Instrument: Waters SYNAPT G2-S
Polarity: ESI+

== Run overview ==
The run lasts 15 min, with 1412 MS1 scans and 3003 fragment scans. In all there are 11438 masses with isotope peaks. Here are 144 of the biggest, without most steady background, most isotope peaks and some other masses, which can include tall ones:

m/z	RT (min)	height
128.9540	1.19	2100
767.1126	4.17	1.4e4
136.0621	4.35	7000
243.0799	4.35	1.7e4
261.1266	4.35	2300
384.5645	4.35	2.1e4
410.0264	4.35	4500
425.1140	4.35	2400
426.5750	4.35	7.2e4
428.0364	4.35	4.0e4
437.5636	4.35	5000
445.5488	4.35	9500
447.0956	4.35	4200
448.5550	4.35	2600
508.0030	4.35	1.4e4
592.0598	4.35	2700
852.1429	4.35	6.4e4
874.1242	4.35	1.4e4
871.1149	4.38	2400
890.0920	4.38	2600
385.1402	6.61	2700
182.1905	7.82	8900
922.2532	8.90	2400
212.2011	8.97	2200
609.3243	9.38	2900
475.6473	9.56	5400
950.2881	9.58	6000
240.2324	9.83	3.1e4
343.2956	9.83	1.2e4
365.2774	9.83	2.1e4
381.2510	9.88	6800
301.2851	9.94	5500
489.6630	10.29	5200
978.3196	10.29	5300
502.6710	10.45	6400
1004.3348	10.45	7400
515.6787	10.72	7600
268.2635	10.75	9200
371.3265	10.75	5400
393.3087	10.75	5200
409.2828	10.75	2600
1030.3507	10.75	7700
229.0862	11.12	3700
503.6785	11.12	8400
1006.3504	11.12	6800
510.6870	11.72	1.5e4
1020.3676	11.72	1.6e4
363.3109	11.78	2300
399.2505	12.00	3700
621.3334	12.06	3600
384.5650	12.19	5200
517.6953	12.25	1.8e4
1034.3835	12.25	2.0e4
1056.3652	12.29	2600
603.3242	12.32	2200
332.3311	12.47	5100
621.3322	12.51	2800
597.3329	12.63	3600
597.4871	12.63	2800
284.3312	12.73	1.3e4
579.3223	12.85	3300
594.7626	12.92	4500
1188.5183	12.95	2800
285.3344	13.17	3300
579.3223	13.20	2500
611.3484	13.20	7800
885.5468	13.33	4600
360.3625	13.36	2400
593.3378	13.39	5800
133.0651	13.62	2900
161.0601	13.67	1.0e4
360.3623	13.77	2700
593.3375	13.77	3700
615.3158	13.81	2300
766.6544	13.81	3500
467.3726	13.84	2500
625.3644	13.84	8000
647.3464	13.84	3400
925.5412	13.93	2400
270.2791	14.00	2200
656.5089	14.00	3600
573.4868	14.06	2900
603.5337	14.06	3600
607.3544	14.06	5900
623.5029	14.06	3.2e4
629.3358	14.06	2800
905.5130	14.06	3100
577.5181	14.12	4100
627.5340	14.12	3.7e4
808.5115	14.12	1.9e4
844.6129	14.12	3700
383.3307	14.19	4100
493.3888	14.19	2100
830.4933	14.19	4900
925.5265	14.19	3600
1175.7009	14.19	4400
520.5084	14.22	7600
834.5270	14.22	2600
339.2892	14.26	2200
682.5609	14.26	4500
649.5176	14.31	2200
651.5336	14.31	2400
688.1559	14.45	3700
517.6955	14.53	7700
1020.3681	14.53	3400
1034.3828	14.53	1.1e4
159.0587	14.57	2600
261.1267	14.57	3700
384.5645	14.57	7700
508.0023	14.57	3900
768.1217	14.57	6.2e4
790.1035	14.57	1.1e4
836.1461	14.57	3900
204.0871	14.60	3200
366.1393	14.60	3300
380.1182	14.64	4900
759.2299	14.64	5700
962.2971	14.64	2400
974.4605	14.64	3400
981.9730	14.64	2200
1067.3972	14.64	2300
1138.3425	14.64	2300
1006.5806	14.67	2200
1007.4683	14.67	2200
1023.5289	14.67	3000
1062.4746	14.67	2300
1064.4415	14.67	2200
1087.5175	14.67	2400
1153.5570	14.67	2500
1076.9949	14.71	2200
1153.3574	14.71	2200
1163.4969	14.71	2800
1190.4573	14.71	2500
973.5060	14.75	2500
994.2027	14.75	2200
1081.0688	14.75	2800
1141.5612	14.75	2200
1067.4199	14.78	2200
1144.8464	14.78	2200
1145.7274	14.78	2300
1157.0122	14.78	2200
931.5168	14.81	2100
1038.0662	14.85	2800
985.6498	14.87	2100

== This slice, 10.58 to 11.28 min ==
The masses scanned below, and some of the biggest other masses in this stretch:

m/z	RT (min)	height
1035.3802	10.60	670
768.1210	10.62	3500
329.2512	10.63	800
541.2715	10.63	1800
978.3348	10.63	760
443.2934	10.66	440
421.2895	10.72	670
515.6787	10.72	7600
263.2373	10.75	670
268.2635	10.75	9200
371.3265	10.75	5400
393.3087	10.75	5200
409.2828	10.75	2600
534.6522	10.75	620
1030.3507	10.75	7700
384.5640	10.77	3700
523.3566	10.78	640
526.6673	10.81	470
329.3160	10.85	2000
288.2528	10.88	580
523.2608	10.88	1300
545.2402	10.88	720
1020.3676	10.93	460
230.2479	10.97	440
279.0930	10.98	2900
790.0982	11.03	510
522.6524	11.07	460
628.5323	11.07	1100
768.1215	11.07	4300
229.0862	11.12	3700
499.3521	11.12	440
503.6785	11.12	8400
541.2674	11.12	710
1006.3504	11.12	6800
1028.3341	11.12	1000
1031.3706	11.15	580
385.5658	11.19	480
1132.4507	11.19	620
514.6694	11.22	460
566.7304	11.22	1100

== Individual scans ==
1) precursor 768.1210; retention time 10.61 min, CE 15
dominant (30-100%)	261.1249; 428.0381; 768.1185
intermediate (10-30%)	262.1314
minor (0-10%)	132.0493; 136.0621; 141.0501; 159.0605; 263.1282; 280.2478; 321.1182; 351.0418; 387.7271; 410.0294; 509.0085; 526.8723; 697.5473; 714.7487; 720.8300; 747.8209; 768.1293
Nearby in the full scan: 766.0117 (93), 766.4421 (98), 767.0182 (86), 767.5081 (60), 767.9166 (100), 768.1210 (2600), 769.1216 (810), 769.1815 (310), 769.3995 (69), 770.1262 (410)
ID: Likely Coenzyme a, CC(C)(COP(=O)(O)OP(=O)(O)OCC1OC(n2cnc3c(N)ncnc32)C(O)C1OP(=O)(O)O)C(O)C(=O)NCCC(=O)NCCS (C21H36N7O16P3S, [M+H]+). Class: Purine nucleotides.
Possible structures for C21H36N7O16P3S [M+H]+ (probability):
- Coenzyme a, CC(C)(COP(=O)(O)OP(=O)(O)OCC1OC(n2cnc3c(N)ncnc32)C(O)C1OP(=O)(O)O)C(O)C(=O)NCCC(=O)NCCS (0.78)
- CC(C)(COP(=O)(O)OP(=O)(O)OCC1OC(n2cnc3c(N)ncnc32)C(OP(=O)(O)O)C1O)C(O)C(=O)NCCC(=O)NCCS (0.06)
- CC(C)(COP(=O)(OCC1OC(n2cnc3c(N)ncnc32)C(O)C1OP(=O)(O)O)OP(=O)(O)O)C(O)C(=O)NCCC(=O)NCCS (0.04)
- CC(C)(CC(O)C(=O)NCCC(=O)NCCS)OP(=O)(O)OP(=O)(O)OCC1OC(n2cnc3c(N)ncnc32)C(O)C1OP(=O)(O)O (0.03)
- something else (0.09)
Assigned peaks:
- 768.1185 precursor
- 526.8723 C7H6N4O16P3S+

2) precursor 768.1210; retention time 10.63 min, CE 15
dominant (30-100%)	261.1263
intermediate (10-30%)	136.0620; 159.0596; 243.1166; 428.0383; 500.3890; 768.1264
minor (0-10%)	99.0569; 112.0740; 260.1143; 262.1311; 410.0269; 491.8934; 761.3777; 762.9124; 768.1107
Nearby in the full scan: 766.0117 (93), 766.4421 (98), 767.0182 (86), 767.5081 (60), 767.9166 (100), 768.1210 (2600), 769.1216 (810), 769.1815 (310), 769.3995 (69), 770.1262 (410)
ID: Likely Coenzyme a, CC(C)(COP(=O)(O)OP(=O)(O)OCC1OC(n2cnc3c(N)ncnc32)C(O)C1OP(=O)(O)O)C(O)C(=O)NCCC(=O)NCCS (C21H36N7O16P3S, [M+H]+).
Possible structures for C21H36N7O16P3S [M+H]+ (probability):
- Coenzyme a, CC(C)(COP(=O)(O)OP(=O)(O)OCC1OC(n2cnc3c(N)ncnc32)C(O)C1OP(=O)(O)O)C(O)C(=O)NCCC(=O)NCCS (0.78)
- CC(C)(COP(=O)(O)OP(=O)(O)OCC1OC(n2cnc3c(N)ncnc32)C(OP(=O)(O)O)C1O)C(O)C(=O)NCCC(=O)NCCS (0.07)
- CC(C)(CC(O)C(=O)NCCC(=O)NCCS)OP(=O)(O)OP(=O)(O)OCC1OC(n2cnc3c(N)ncnc32)C(O)C1OP(=O)(O)O (0.05)
- CC(C)(COP(=O)(OCC1OC(n2cnc3c(N)ncnc32)C(O)C1OP(=O)(O)O)OP(=O)(O)O)C(O)C(=O)NCCC(=O)NCCS (0.03)
- something else (0.07)
Assigned peaks:
- 768.1264 precursor
- 768.1107 precursor
- 159.0596 C6H11N2OS+

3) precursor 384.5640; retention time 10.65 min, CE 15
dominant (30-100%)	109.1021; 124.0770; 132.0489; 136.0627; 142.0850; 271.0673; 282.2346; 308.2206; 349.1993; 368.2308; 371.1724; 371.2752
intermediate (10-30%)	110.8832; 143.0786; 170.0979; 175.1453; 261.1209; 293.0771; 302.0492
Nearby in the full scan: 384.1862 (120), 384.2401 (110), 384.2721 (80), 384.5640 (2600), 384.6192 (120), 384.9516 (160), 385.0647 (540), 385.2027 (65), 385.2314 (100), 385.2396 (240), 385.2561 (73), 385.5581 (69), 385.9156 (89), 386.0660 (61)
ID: No confident formula. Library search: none.

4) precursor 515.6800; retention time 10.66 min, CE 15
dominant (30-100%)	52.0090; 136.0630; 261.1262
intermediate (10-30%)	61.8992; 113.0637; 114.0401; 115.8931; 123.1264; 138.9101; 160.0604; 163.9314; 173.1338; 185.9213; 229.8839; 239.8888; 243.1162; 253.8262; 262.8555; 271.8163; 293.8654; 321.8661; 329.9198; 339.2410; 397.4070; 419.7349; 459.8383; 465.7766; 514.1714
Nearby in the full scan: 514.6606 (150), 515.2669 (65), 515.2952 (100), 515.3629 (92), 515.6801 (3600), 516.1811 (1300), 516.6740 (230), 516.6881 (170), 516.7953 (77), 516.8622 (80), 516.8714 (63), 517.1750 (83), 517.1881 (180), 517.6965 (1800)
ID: Likely multiply charged ion. This ion alone may not settle the call.

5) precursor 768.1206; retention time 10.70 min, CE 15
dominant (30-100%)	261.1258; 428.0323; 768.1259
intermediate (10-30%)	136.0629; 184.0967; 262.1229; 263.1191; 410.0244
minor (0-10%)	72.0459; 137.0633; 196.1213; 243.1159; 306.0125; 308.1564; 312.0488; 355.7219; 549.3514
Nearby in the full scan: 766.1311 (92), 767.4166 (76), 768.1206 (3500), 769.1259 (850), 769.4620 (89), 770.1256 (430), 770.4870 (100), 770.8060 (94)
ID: Likely Coenzyme a, CC(C)(COP(=O)(O)OP(=O)(O)OCC1OC(n2cnc3c(N)ncnc32)C(O)C1OP(=O)(O)O)C(O)C(=O)NCCC(=O)NCCS (C21H36N7O16P3S, [M+H]+). Class: Purine nucleotides.
Possible structures for C21H36N7O16P3S [M+H]+ (probability):
- Coenzyme a, CC(C)(COP(=O)(O)OP(=O)(O)OCC1OC(n2cnc3c(N)ncnc32)C(O)C1OP(=O)(O)O)C(O)C(=O)NCCC(=O)NCCS (0.78)
- CC(C)(COP(=O)(O)OP(=O)(O)OCC1OC(n2cnc3c(N)ncnc32)C(OP(=O)(O)O)C1O)C(O)C(=O)NCCC(=O)NCCS (0.08)
- CC(C)(CC(O)C(=O)NCCC(=O)NCCS)OP(=O)(O)OP(=O)(O)OCC1OC(n2cnc3c(N)ncnc32)C(O)C1OP(=O)(O)O (0.06)
- CC(C)(COP(=O)(OCC1OC(n2cnc3c(N)ncnc32)C(O)C1OP(=O)(O)O)OP(=O)(O)O)C(O)C(=O)NCCC(=O)NCCS (0.06)
- something else (0.02)
Assigned peaks:
- 768.1259 precursor
- 72.0459 C3H6NO+

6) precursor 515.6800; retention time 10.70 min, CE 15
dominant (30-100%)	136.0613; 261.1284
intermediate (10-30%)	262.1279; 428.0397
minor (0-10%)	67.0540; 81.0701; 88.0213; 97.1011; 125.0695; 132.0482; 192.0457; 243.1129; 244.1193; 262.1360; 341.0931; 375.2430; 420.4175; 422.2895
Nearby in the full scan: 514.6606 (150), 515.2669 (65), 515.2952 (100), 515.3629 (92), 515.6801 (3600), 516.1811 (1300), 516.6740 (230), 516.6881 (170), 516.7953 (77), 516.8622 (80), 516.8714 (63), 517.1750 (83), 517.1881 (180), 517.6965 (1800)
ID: Likely multiply charged ion. This ion alone may not settle the call.

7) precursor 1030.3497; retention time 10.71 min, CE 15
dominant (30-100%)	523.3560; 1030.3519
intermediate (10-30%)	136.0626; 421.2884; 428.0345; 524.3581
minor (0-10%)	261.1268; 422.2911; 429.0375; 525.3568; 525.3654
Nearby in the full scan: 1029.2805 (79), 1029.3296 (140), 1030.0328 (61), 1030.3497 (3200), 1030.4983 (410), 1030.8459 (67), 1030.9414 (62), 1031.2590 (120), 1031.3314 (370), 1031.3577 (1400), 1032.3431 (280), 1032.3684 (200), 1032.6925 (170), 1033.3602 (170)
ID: Ion formula C39H67N7O17P3S+; adduct and structure open. Some main peaks are unassigned, so the spectrum may be mixed.

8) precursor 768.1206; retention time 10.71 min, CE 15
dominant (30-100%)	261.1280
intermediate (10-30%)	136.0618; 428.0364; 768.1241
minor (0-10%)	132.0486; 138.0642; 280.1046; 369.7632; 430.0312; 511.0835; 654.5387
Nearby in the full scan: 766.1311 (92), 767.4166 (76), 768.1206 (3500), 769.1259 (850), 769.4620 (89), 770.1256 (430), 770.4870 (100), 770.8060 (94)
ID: Likely formula C21H36N7O16P3S ([M+H]+, ion C21H37N7O16P3S+). Class: Purine nucleotides.
Assigned peaks:
- 768.1241 precursor
- 132.0486 C5H10NOS+

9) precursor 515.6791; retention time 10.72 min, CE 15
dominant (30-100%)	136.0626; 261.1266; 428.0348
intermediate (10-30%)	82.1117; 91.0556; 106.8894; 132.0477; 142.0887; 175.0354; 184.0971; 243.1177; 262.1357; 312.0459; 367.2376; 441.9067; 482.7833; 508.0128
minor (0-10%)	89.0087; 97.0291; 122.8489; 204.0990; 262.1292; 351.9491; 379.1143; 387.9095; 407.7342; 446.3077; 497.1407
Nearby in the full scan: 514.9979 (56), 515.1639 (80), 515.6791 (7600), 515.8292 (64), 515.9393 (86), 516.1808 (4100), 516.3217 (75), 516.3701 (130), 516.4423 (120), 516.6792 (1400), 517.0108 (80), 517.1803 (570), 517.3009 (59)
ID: Likely multiply charged ion. This ion alone may not settle the call.

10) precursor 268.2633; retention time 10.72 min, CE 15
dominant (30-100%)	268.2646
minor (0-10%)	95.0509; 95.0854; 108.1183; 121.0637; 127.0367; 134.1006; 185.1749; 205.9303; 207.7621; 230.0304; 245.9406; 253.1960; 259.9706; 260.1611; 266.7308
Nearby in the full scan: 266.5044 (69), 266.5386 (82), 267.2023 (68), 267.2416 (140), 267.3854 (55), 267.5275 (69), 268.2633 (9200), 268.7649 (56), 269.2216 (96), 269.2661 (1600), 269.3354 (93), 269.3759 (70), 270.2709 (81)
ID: Ion formula probably C17H34NO+. A better scan would help confirm this.

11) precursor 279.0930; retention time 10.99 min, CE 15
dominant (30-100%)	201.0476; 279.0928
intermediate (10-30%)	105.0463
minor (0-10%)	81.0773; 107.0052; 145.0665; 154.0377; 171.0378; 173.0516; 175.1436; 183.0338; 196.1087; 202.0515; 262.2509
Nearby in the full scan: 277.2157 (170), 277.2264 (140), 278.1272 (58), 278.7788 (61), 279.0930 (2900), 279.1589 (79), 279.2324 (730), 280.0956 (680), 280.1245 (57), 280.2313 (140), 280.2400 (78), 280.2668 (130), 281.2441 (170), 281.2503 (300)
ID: C18H15OP, seen as [M+H]+; assigned to Triphenylphosphine oxide, O=P(c1ccccc1)(c1ccccc1)c1ccccc1. Class: Benzene and substituted derivatives.
Possible structures for C18H15OP [M+H]+ (probability):
- Triphenylphosphine oxide, O=P(c1ccccc1)(c1ccccc1)c1ccccc1 (1.00)
- something else (0.00)
Assigned peaks:
- 279.0928 precursor
- 201.0476 C12H10OP+ (piece *P(=O)(c1ccccc1)c1ccccc1)

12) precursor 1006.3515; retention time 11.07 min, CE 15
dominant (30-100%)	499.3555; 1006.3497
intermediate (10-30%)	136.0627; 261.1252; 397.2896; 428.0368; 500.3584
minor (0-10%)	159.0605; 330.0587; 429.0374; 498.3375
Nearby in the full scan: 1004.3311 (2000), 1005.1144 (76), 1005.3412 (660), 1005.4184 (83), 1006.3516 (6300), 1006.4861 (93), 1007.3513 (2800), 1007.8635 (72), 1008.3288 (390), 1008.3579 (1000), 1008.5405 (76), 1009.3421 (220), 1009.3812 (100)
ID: [M+H]+ of C37H66N7O17P3S: Palmityl-CoA, CCCCCCCCCCCCCCCC(=O)SCCNC(=O)CCNC(=O)C(O)C(C)(C)COP(=O)(O)OP(=O)(O)OCC1OC(n2cnc3c(N)ncnc32)C(O)C1OP(=O)(O)O, or an isomer much like it. Class: Fatty Acyls.
Possible structures for C37H66N7O17P3S [M+H]+ (probability):
- Palmityl-CoA, CCCCCCCCCCCCCCCC(=O)SCCNC(=O)CCNC(=O)C(O)C(C)(C)COP(=O)(O)OP(=O)(O)OCC1OC(n2cnc3c(N)ncnc32)C(O)C1OP(=O)(O)O (0.23)
- methylpentadecanoyl-CoA, CCCCCCCCCCCCCC(C)C(=O)SCCNC(=O)CCNC(=O)C(O)C(C)(C)COP(=O)(O)OP(=O)(O)OCC1OC(n2cnc3c(N)ncnc32)C(O)C1OP(=O)(O)O (0.07)
- CCCCCCCCCC(C)CCCCC(=O)SCCNC(=O)CCNC(=O)C(O)C(C)(C)COP(=O)(O)OP(=O)(O)OCC1OC(n2cnc3c(N)ncnc32)C(O)C1OP(=O)(O)O (0.04)
- CCCC(C)CCCCCCCCCCC(=O)SCCNC(=O)CCNC(=O)C(O)C(C)(C)COP(=O)(O)OP(=O)(O)OCC1OC(n2cnc3c(N)ncnc32)C(O)C1OP(=O)(O)O (0.03)
- something else (0.63)

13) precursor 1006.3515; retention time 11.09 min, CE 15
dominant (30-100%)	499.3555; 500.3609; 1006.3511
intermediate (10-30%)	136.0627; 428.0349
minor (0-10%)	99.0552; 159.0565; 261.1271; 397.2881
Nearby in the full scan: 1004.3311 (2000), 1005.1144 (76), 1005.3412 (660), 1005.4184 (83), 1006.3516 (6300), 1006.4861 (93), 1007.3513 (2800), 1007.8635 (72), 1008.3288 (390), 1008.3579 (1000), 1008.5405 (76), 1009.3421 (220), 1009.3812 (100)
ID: [M+H]+ of C37H66N7O17P3S: Palmityl-CoA, CCCCCCCCCCCCCCCC(=O)SCCNC(=O)CCNC(=O)C(O)C(C)(C)COP(=O)(O)OP(=O)(O)OCC1OC(n2cnc3c(N)ncnc32)C(O)C1OP(=O)(O)O, or an isomer much like it. Class: Fatty Acyls.
Possible structures for C37H66N7O17P3S [M+H]+ (probability):
- Palmityl-CoA, CCCCCCCCCCCCCCCC(=O)SCCNC(=O)CCNC(=O)C(O)C(C)(C)COP(=O)(O)OP(=O)(O)OCC1OC(n2cnc3c(N)ncnc32)C(O)C1OP(=O)(O)O (0.24)
- methylpentadecanoyl-CoA, CCCCCCCCCCCCCC(C)C(=O)SCCNC(=O)CCNC(=O)C(O)C(C)(C)COP(=O)(O)OP(=O)(O)OCC1OC(n2cnc3c(N)ncnc32)C(O)C1OP(=O)(O)O (0.07)
- CCCCCCCCCC(C)CCCCC(=O)SCCNC(=O)CCNC(=O)C(O)C(C)(C)COP(=O)(O)OP(=O)(O)OCC1OC(n2cnc3c(N)ncnc32)C(O)C1OP(=O)(O)O (0.04)
- CCCC(C)CCCCCCCCCCC(=O)SCCNC(=O)CCNC(=O)C(O)C(C)(C)COP(=O)(O)OP(=O)(O)OCC1OC(n2cnc3c(N)ncnc32)C(O)C1OP(=O)(O)O (0.03)
- something else (0.62)
Assigned peaks:
- 1006.3511 precursor
- 99.0552 C4H7N2O+

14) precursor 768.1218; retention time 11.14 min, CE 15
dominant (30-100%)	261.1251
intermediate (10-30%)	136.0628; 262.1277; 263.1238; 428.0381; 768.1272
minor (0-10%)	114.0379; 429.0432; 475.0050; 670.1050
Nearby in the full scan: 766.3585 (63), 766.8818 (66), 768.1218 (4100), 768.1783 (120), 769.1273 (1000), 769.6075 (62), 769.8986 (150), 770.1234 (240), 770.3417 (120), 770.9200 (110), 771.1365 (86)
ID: [M+H]+ of C21H36N7O16P3S: Coenzyme a, CC(C)(COP(=O)(O)OP(=O)(O)OCC1OC(n2cnc3c(N)ncnc32)C(O)C1OP(=O)(O)O)C(O)C(=O)NCCC(=O)NCCS, or an isomer much like it. Class: Purine nucleotides.
Possible structures for C21H36N7O16P3S [M+H]+ (probability):
- Coenzyme a, CC(C)(COP(=O)(O)OP(=O)(O)OCC1OC(n2cnc3c(N)ncnc32)C(O)C1OP(=O)(O)O)C(O)C(=O)NCCC(=O)NCCS (0.48)
- something else (0.52)
Assigned peaks:
- 768.1272 precursor
- 114.0379 C5H8NS+

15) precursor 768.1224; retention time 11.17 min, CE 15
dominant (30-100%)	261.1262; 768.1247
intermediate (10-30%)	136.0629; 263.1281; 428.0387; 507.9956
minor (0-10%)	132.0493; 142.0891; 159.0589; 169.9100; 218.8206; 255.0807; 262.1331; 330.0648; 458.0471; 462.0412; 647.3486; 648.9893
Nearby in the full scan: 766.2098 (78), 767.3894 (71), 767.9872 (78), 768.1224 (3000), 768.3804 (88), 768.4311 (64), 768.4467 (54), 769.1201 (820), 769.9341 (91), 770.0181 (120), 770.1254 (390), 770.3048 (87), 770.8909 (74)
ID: [M+H]+ of C21H36N7O16P3S: Coenzyme a, CC(C)(COP(=O)(O)OP(=O)(O)OCC1OC(n2cnc3c(N)ncnc32)C(O)C1OP(=O)(O)O)C(O)C(=O)NCCC(=O)NCCS, or an isomer much like it. Class: Purine nucleotides.
Possible structures for C21H36N7O16P3S [M+H]+ (probability):
- Coenzyme a, CC(C)(COP(=O)(O)OP(=O)(O)OCC1OC(n2cnc3c(N)ncnc32)C(O)C1OP(=O)(O)O)C(O)C(=O)NCCC(=O)NCCS (0.48)
- something else (0.52)
Assigned peaks:
- 768.1247 precursor
- 159.0589 C6H11N2OS+

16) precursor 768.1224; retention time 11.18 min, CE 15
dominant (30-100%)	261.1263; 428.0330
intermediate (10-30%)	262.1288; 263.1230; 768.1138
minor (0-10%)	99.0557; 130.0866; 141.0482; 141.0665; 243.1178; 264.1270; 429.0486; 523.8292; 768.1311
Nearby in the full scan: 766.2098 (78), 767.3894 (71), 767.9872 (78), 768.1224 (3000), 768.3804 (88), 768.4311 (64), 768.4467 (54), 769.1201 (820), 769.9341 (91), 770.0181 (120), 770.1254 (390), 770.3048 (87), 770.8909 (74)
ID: [M+H]+ of C21H36N7O16P3S: Coenzyme a, CC(C)(COP(=O)(O)OP(=O)(O)OCC1OC(n2cnc3c(N)ncnc32)C(O)C1OP(=O)(O)O)C(O)C(=O)NCCC(=O)NCCS, or an isomer much like it. Class: Purine nucleotides.
Possible structures for C21H36N7O16P3S [M+H]+ (probability):
- Coenzyme a, CC(C)(COP(=O)(O)OP(=O)(O)OCC1OC(n2cnc3c(N)ncnc32)C(O)C1OP(=O)(O)O)C(O)C(=O)NCCC(=O)NCCS (0.48)
- something else (0.52)
Assigned peaks:
- 768.1138 precursor
- 130.0866 C6H12NO2+
- 99.0557 C4H7N2O+

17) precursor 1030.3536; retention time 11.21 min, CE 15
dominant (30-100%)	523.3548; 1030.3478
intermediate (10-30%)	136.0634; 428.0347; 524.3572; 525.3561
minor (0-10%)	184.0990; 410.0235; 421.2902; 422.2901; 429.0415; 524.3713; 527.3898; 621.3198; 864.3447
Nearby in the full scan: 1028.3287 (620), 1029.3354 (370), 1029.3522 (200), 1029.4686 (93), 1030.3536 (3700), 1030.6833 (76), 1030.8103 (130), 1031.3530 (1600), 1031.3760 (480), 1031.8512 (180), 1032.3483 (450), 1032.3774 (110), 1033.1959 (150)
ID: [M+H]+ of C39H66N7O17P3S. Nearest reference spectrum Linoleoyl-CoA, CCCCCC=CCC=CCCCCCCCC(=O)SCCN=C(O)CCN=C(O)C(O)C(C)(C)COP(=O)(O)OP(=O)(O)OCC1OC(n2cnc3c(N)ncnc32)C(O)C1OP(=O)(O)O; the fit is partial, so an isomer is as likely. Chain, branch and double-bond positions are not determined. Compound class: Lipids and lipid-like molecules / Fatty Acyls.

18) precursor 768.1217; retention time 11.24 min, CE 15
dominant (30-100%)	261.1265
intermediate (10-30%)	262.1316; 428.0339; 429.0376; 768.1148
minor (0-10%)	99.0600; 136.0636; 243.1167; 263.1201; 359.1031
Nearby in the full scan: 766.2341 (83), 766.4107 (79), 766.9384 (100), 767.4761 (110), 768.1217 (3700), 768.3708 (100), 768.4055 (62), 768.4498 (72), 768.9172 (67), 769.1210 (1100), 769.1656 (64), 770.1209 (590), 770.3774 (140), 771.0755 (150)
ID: [M+H]+ of C21H36N7O16P3S: Coenzyme a, CC(C)(COP(=O)(O)OP(=O)(O)OCC1OC(n2cnc3c(N)ncnc32)C(O)C1OP(=O)(O)O)C(O)C(=O)NCCC(=O)NCCS, or an isomer much like it. Class: Purine nucleotides.
Possible structures for C21H36N7O16P3S [M+H]+ (probability):
- Coenzyme a, CC(C)(COP(=O)(O)OP(=O)(O)OCC1OC(n2cnc3c(N)ncnc32)C(O)C1OP(=O)(O)O)C(O)C(=O)NCCC(=O)NCCS (0.49)
- something else (0.51)

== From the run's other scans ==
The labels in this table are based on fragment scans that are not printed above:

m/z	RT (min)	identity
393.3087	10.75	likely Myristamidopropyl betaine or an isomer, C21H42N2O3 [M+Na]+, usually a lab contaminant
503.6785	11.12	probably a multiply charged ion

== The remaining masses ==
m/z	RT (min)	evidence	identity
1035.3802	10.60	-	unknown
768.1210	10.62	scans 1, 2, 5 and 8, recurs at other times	likely Coenzyme a, C21H36N7O16P3S [M+H]+ (perhaps background, or a peak's tail)
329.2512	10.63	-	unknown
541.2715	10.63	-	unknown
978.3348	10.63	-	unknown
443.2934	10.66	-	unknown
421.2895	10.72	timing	probably an in-source fragment of the molecule that gives 1030.3507 (tentatively Linoleoyl-CoA or an isomer)
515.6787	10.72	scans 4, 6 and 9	probably a multiply charged ion
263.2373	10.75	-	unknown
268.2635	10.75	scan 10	tentatively C17H34NO+
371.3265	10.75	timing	probably [M+H]+ of the molecule that gives 393.3087 (likely Myristamidopropyl betaine or an isomer), usually a lab contaminant
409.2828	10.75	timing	probably [M+K]+ of the molecule that gives 393.3087 (likely Myristamidopropyl betaine or an isomer), usually a lab contaminant
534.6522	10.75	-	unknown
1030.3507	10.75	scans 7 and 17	tentatively Linoleoyl-CoA or an isomer, C39H66N7O17P3S [M+H]+
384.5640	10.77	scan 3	unknown
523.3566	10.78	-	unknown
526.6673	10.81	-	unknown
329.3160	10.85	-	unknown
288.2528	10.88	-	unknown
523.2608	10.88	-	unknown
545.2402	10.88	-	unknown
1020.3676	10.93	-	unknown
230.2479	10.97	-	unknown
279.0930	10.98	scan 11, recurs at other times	Triphenylphosphine oxide, C18H15OP [M+H]+, usually a lab contaminant (perhaps background, or a peak's tail)
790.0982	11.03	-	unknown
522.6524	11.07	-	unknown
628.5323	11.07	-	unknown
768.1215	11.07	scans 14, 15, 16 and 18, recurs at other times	Coenzyme a or an isomer, C21H36N7O16P3S [M+H]+ (perhaps background, or a peak's tail)
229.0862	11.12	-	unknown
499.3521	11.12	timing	probably an in-source fragment of the molecule that gives 1006.3504 (Palmityl-CoA or an isomer)
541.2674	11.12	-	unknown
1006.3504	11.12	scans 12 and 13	Palmityl-CoA or an isomer, C37H66N7O17P3S [M+H]+
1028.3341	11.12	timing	probably [M+Na]+ of the molecule that gives 1006.3504 (Palmityl-CoA or an isomer)
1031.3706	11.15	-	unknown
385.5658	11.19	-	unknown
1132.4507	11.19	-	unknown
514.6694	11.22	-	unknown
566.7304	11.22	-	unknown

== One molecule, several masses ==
- At 10.75 min, 3 masses probably come from one molecule, likely Myristamidopropyl betaine or an isomer (C21H42N2O3), usually a lab contaminant: 393.3087 [M+Na]+, 371.3265 [M+H]+ and 409.2828 [M+K]+.
- At 10.75 min, 2 masses probably come from one molecule, tentatively Linoleoyl-CoA or an isomer (C39H66N7O17P3S): 1030.3507 [M+H]+ and 421.2895 fragment.
- At 11.12 min, 3 masses probably come from one molecule, Palmityl-CoA or an isomer (C37H66N7O17P3S): 1006.3504 [M+H]+, 1028.3341 [M+Na]+ and 499.3521 fragment.